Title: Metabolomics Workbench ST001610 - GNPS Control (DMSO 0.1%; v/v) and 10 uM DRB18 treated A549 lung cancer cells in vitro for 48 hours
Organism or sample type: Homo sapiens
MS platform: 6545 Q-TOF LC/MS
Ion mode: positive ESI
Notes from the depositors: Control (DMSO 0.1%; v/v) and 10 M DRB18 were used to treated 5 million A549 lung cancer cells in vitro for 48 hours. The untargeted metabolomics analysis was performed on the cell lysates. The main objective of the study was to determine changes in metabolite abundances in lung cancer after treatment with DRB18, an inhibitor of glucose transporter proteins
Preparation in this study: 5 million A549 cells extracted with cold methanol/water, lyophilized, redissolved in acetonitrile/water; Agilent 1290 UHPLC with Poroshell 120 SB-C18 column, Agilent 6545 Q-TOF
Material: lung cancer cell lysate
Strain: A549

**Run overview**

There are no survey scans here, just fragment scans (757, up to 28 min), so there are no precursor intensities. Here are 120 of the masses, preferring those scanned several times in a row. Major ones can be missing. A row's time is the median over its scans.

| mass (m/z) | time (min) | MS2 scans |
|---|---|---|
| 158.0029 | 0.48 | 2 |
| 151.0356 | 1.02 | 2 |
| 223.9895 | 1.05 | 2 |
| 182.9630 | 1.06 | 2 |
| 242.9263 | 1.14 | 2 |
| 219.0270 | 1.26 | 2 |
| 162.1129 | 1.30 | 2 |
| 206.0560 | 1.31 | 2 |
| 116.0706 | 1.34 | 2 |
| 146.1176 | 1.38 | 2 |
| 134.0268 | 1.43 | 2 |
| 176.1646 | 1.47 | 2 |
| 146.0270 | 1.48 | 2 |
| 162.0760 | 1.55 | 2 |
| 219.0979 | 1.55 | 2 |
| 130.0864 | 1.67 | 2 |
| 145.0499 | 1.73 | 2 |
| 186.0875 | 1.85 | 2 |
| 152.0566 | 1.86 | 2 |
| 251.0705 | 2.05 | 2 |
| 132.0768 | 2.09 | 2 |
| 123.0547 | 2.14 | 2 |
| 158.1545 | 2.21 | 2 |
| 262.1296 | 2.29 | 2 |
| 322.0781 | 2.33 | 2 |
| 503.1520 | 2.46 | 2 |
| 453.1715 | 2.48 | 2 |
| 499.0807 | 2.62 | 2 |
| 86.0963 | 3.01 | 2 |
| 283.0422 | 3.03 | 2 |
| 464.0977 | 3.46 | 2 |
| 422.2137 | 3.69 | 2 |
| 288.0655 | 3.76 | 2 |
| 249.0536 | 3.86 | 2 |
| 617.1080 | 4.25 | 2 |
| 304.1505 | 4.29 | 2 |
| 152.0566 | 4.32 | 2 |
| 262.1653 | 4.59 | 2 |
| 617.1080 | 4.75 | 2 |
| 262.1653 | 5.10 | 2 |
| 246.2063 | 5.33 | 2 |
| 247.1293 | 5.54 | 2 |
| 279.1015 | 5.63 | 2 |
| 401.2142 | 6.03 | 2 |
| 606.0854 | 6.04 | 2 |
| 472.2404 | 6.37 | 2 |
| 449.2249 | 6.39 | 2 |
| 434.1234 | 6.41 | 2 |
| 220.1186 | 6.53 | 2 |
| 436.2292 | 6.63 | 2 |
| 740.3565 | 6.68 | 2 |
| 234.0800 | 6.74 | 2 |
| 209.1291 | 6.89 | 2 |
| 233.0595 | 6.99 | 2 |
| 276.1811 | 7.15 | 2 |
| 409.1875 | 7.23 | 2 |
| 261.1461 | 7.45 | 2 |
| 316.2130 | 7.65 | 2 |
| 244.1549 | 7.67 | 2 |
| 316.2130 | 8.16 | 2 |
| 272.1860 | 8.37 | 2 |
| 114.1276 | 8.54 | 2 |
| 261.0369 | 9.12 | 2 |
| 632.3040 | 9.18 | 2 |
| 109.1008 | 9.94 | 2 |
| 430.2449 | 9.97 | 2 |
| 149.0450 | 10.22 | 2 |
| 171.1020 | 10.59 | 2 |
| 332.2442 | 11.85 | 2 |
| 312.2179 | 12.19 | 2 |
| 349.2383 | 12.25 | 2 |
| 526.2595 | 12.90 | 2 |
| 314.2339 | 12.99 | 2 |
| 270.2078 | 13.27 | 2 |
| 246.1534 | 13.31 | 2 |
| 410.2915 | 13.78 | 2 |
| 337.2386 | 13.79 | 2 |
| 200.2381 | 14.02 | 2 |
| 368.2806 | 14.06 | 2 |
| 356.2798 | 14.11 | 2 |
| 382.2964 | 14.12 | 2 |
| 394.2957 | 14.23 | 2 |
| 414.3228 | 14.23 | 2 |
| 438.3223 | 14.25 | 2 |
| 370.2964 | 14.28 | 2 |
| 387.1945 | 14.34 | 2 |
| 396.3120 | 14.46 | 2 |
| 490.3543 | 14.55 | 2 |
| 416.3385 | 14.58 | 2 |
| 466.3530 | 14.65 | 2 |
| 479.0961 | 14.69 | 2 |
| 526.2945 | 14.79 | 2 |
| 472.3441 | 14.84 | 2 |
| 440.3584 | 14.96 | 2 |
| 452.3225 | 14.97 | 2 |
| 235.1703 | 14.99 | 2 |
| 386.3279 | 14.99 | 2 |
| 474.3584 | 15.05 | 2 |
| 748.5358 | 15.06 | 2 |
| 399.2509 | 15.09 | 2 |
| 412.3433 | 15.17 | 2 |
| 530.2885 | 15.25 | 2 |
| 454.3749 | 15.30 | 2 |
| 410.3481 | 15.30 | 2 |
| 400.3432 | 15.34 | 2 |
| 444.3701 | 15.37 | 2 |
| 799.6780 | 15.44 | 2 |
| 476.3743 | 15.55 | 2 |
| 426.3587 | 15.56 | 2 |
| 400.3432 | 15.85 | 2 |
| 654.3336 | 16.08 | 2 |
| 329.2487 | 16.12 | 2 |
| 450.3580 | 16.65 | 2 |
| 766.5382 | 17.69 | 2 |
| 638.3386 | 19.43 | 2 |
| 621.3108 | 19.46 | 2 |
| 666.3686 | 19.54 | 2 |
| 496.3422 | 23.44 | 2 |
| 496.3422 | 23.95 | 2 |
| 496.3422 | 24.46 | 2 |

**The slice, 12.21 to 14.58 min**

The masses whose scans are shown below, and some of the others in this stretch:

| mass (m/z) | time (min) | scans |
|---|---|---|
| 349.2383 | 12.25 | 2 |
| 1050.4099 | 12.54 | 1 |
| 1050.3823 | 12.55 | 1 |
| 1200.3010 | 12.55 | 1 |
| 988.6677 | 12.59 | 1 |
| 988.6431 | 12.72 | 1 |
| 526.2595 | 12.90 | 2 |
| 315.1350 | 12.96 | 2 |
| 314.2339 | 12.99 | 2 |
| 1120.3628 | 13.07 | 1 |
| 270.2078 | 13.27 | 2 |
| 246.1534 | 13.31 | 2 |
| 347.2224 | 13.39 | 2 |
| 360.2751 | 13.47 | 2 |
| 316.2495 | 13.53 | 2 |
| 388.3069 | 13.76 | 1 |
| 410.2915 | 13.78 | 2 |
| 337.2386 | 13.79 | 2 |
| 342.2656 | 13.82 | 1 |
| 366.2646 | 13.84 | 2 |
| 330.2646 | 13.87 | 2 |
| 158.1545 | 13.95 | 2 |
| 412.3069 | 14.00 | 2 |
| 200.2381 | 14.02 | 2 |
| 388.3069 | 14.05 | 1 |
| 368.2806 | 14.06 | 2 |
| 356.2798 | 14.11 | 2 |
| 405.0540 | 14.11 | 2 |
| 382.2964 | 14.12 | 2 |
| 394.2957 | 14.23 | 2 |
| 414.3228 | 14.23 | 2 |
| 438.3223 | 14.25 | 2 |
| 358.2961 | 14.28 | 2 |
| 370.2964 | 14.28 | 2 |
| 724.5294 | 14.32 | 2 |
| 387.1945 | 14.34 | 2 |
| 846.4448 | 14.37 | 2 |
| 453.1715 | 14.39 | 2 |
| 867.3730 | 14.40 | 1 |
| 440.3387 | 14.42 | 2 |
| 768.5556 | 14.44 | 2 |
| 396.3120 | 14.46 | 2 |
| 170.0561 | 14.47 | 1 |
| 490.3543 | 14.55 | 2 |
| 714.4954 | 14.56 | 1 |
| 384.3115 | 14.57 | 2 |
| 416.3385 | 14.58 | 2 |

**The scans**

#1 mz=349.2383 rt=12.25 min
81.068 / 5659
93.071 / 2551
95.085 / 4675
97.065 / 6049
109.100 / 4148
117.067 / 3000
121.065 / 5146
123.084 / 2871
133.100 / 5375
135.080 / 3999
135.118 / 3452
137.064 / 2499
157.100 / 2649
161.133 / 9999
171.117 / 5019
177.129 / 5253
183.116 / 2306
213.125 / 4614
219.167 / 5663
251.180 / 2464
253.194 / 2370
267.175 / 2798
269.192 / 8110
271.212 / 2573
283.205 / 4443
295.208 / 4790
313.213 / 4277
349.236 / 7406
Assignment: Composition C21H33O4+; not identified further.

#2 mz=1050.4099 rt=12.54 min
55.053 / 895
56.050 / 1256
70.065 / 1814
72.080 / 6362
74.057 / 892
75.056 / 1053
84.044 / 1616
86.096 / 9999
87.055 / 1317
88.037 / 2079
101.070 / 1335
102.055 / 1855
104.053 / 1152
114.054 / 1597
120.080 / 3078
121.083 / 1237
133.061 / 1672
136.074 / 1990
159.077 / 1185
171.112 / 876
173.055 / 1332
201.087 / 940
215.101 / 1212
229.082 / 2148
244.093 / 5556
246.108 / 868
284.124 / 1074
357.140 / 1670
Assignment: Low-mass fragments fit 173.055 C6H9N2O4+, 120.080 C8H10N+, 114.054 C5H8NO2+, 102.055 C4H8NO2+, 101.070 C4H9N2O+, 87.055 C3H7N2O+, 86.096 C5H12N+, 84.044 C4H6NO+, 75.056 C2H7N2O+, 72.080 C4H10N+, 70.065 C4H8N+, 56.050 C3H6N+, 55.053 C4H7+.

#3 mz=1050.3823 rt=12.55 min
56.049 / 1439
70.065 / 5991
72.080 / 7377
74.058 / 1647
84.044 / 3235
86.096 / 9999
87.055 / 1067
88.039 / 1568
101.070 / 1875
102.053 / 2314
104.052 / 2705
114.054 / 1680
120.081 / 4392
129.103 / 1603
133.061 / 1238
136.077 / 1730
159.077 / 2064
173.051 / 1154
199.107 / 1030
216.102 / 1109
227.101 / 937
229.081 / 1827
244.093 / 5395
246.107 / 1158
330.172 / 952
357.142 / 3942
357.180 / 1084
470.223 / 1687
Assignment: Low-mass fragments fit 120.081 C8H10N+, 114.054 C5H8NO2+, 101.070 C4H9N2O+, 88.039 C3H6NO2+, 87.055 C3H7N2O+, 86.096 C5H12N+, 84.044 C4H6NO+, 72.080 C4H10N+, 70.065 C4H8N+, 56.049 C3H6N+.

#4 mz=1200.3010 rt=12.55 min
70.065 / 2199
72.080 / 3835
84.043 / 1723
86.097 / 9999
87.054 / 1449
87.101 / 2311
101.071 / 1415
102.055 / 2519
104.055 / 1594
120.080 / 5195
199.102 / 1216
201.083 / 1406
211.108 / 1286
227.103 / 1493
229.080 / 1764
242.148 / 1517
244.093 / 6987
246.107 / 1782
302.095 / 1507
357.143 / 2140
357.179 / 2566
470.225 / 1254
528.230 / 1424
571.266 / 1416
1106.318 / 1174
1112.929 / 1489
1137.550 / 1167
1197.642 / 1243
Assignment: Low-mass fragments fit 120.080 C8H10N+, 102.055 C4H8NO2+, 101.071 C4H9N2O+, 86.097 C5H12N+, 72.080 C4H10N+, 70.065 C4H8N+.

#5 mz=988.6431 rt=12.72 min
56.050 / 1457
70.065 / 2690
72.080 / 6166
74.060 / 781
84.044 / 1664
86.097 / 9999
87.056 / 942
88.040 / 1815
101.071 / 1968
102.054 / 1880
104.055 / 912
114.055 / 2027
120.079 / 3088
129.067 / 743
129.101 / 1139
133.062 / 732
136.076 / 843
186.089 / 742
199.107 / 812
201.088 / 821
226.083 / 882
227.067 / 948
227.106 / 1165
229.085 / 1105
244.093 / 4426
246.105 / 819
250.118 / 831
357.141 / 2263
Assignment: Low-mass fragments fit 136.076 C8H10NO+, 114.055 C5H8NO2+, 101.071 C4H9N2O+, 88.040 C3H6NO2+, 87.056 C3H7N2O+, 86.097 C5H12N+, 84.044 C4H6NO+, 74.060 C3H8NO+, 72.080 C4H10N+, 70.065 C4H8N+, 56.050 C3H6N+.

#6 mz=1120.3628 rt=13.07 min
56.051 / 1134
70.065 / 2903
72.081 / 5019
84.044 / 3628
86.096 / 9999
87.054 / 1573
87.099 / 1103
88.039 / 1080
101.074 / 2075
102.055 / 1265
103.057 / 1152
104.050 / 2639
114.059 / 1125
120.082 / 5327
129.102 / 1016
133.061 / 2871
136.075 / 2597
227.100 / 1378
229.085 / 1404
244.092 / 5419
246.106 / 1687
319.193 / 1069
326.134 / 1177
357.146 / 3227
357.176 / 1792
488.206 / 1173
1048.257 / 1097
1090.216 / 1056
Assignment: Low-mass fragments fit 129.102 C6H13N2O+, 102.055 C4H8NO2+, 88.039 C3H6NO2+, 87.054 C3H7N2O+, 86.096 C5H12N+, 84.044 C4H6NO+, 72.081 C4H10N+, 70.065 C4H8N+.

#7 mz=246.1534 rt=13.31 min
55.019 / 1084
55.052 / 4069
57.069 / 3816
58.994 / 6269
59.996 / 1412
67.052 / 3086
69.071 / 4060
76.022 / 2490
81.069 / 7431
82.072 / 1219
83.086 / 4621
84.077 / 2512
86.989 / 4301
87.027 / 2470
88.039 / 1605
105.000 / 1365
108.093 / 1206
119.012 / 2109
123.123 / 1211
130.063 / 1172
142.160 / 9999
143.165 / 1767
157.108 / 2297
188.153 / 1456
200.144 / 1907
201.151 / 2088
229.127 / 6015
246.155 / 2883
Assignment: Composition C12H24NO2S+; not identified further. This scan alone may not settle the call.

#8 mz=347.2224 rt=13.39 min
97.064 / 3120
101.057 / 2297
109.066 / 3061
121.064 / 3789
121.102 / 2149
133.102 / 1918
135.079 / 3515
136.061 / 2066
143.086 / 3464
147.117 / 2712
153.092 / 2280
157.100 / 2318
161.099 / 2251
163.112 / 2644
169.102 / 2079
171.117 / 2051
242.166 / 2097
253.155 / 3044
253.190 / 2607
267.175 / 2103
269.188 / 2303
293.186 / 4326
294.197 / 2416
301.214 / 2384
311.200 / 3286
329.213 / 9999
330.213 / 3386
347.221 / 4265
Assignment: Composition C21H31O4+; not identified further.

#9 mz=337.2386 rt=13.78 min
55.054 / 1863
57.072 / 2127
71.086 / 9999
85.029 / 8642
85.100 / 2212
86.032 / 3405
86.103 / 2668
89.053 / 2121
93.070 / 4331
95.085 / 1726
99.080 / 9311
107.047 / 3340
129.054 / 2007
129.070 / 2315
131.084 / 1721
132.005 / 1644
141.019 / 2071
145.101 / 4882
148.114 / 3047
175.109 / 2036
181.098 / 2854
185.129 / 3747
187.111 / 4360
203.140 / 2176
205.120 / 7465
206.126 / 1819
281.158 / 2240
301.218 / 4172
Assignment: Composition C20H33O4+; not identified further.

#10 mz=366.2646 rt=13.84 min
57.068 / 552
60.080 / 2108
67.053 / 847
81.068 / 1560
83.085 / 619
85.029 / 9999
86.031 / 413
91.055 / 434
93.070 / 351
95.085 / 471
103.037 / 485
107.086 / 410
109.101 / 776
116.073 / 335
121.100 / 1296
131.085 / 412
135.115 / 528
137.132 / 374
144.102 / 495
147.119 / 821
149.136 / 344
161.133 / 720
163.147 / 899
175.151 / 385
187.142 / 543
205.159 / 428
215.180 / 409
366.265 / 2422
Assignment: A weak lead: CAR 14:3, C21H35NO4, [M+H]+.
Peaks:
- 60.080: C3H10N+
- 67.053: C5H7+
- 83.085: C6H11+
- 85.029: C4H5O2+
- 95.085: C7H11+
- 107.086: C8H11+
- 109.101: C8H13+
- 121.100: C9H13+
- 131.085: C10H11+
- 144.102: C7H14NO2+
- 161.133: C12H17+
- 205.159: C14H21O+
- 215.180: C16H23+
- 366.265: C21H36NO4+ precursor

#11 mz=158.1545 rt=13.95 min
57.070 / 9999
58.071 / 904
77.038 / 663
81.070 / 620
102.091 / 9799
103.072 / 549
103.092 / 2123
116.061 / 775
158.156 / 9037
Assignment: Losses from the precursor: C4H8 to 102.091. Ranked ion formulas (unconfirmed): C9H20NO+ 0.71. If right, neutral C9H19NO, [M+H]+. Assuming C9H20NO+: fragments: 102.091 C5H12NO+, 81.070 C6H9+, 57.070 C4H9+.

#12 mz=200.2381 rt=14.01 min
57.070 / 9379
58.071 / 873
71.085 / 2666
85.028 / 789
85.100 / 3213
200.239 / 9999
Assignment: Ranked ion formulas (unconfirmed): C13H30N+ 0.86. If right, neutral C13H29N, [M+H]+. Assuming C13H30N+: assigned ions: 85.100 C6H13+, 71.085 C5H11+, 57.070 C4H9+.

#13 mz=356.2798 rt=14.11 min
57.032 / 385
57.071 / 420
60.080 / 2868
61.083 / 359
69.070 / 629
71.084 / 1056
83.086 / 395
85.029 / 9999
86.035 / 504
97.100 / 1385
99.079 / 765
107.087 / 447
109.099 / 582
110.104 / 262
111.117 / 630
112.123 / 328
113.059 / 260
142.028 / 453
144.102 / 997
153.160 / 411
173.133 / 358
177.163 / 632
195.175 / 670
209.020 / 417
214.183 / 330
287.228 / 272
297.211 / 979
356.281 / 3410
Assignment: Ion C20H38NO4+, likely [M+H]+ of C20H37NO4; structure open.
Peaks:
- 60.080: C3H10N+
- 69.070: C5H9+
- 85.029: C4H5O2+
- 97.100: C7H13+
- 111.117: C8H15+
- 144.102: C7H14NO2+
- 177.163: C13H21+
- 356.281: C20H38NO4+ precursor

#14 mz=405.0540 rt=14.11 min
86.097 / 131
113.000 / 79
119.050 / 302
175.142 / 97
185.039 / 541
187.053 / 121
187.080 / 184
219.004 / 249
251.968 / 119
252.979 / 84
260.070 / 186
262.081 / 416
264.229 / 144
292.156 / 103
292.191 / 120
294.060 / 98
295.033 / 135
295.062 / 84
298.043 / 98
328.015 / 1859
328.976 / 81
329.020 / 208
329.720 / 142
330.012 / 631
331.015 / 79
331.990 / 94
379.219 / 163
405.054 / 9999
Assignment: Ion C24H18ClS2+, likely [M]+ of C24H18ClS2; structure open. This scan alone may not settle the call.
Chance of each structure for C24H18ClS2 [M]+:
- 15% Clc1ccc(Sc2ccc([S+](c3ccccc3)c3ccccc3)cc2)cc1 (in silico)
- 6% (4-chlorophenyl)-phenyl-(4-phenylsulfanylphenyl)sulfanium, Clc1ccc([S+](c2ccccc2)c2ccc(Sc3ccccc3)cc2)cc1
- 79% other
Peaks:
- 219.004: C12H8ClS+
- 262.081: C18H14S+•
- 295.033: C18H12ClS+
- 328.015: C18H13ClS2+•
- 405.054: C24H18ClS2+ precursor

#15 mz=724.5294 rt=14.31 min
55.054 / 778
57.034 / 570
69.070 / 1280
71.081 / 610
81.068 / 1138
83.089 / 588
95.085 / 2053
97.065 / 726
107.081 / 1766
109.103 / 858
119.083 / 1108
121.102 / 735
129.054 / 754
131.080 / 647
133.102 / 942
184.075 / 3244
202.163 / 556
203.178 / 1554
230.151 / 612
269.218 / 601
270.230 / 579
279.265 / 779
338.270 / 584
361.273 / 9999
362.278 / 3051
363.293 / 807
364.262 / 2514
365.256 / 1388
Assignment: Ion C41H75NO7P+, likely [M+H]+ of C41H74NO7P; structure open. Class: Glycerophospholipids.
Peaks:
- 55.054: C4H7+
- 57.034: C3H5O+
- 69.070: C5H9+
- 95.085: C7H11+
- 97.065: C6H9O+
- 121.102: C9H13+
- 129.054: C6H9O3+
- 133.102: C10H13+
- 184.075: C12H10NO+
- 203.178: C15H23+
- 338.270: C20H36NO3+
- 361.273: C23H37O3+
- 365.256: C21H35NO4+•

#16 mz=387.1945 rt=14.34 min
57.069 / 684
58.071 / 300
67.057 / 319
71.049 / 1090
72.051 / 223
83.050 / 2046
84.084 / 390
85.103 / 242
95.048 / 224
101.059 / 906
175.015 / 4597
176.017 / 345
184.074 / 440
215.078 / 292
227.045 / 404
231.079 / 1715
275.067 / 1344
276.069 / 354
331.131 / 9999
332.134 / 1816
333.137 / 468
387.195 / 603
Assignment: Losses from the precursor: C4H8 to 331.131. Low-mass fragments fit 83.050 C5H7O+.

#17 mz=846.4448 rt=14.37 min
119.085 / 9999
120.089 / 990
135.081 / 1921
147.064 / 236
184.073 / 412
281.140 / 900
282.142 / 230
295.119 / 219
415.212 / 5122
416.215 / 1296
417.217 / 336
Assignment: Low-mass fragments fit 135.081 C9H11O+, 119.085 C9H11+.

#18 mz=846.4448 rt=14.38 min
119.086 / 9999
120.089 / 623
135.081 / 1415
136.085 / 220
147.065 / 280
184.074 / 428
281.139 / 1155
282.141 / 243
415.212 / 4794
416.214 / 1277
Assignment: Low-mass fragments fit 135.081 C9H11O+, 119.086 C9H11+.

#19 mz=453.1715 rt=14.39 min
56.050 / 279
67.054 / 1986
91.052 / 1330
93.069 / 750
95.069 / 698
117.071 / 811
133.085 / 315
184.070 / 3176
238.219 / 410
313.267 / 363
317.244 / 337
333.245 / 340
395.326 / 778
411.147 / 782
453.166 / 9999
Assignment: Low-mass fragments fit 93.069 C7H9+, 67.054 C5H7+, 56.050 C3H6N+.

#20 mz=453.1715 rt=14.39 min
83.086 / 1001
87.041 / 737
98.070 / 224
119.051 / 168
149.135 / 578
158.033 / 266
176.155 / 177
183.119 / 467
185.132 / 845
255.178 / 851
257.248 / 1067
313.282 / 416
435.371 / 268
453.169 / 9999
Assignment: Low-mass fragments fit 98.070 C4H8N3+, 83.086 C6H11+.

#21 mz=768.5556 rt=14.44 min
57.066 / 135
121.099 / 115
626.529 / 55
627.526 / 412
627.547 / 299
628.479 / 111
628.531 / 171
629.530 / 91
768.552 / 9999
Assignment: Tentative composition C43H79NO8P+. Class: Glycerophospholipids.
Peaks:
- 626.529: C37H73NO4P+
- 627.547: C38H76O4P+
- 768.552: C43H79NO8P+ precursor

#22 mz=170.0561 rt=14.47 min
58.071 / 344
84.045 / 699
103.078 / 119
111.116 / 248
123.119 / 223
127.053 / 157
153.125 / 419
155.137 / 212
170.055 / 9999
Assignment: Composition C6H8N3O3+; not identified further. This scan alone may not settle the call.

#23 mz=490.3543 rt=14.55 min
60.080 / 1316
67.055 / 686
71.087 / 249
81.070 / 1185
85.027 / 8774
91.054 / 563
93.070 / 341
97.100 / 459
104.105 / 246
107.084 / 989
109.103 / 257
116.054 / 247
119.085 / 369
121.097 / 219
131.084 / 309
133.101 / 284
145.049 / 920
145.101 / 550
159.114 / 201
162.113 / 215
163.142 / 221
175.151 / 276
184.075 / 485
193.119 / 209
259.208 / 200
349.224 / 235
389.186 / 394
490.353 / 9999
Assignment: Low-mass fragments fit 145.101 C11H13+, 91.054 C7H7+, 81.070 C6H9+, 67.055 C5H7+, 60.080 C3H10N+.

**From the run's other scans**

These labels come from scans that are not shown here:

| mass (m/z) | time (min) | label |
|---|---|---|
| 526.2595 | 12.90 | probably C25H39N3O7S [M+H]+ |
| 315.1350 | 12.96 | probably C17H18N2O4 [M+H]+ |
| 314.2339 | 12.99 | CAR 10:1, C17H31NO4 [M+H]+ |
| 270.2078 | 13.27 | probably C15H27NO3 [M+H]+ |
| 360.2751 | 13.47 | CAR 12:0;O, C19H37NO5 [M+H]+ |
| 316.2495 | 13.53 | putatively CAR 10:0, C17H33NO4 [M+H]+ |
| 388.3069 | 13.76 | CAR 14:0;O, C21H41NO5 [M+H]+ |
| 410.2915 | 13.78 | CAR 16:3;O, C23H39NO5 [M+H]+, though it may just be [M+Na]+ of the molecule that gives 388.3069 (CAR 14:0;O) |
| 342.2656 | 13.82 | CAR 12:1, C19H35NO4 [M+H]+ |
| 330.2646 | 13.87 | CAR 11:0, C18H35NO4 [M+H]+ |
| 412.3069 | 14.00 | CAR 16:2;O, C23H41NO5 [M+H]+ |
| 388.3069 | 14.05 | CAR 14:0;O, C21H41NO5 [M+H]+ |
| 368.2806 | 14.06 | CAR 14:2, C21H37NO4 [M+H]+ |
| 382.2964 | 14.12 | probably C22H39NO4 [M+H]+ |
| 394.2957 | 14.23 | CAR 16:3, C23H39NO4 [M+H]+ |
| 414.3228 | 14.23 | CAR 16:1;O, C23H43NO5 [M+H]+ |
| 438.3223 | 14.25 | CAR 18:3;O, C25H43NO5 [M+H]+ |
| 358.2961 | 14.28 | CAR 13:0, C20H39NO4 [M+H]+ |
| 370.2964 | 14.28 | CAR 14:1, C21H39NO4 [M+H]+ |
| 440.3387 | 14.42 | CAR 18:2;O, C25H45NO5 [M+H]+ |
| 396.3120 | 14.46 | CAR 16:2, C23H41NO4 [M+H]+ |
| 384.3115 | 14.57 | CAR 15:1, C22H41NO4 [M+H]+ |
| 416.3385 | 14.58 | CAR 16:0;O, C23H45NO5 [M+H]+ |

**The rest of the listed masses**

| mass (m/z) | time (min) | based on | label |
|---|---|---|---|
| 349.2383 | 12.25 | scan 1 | probably C21H33O4+ |
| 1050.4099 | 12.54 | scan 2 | unknown |
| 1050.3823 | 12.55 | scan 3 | unknown |
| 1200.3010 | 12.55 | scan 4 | unknown |
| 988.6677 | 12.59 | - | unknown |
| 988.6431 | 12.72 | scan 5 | unknown |
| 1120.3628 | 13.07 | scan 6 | unknown |
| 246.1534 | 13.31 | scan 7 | probably C12H24NO2S+ |
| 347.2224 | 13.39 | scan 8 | probably C21H31O4+ |
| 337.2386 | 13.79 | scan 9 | probably C20H33O4+ |
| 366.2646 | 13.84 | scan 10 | tentatively CAR 14:3, C21H35NO4 [M+H]+ |
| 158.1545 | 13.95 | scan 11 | unknown |
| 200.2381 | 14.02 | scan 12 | unknown |
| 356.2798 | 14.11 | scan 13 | probably C20H37NO4 [M+H]+ |
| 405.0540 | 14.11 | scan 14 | probably C24H18ClS2 [M]+ |
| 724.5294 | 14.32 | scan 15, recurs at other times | probably C41H74NO7P [M+H]+ (perhaps background, or a peak's tail) |
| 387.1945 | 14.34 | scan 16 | unknown |
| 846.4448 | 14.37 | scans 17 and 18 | unknown |
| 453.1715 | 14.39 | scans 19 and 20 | unknown |
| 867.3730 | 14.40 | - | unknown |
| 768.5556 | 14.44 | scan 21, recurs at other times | tentatively C43H79NO8P+ (perhaps background, or a peak's tail) |
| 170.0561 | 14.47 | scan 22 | probably C6H8N3O3+ |
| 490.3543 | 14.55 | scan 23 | unknown |
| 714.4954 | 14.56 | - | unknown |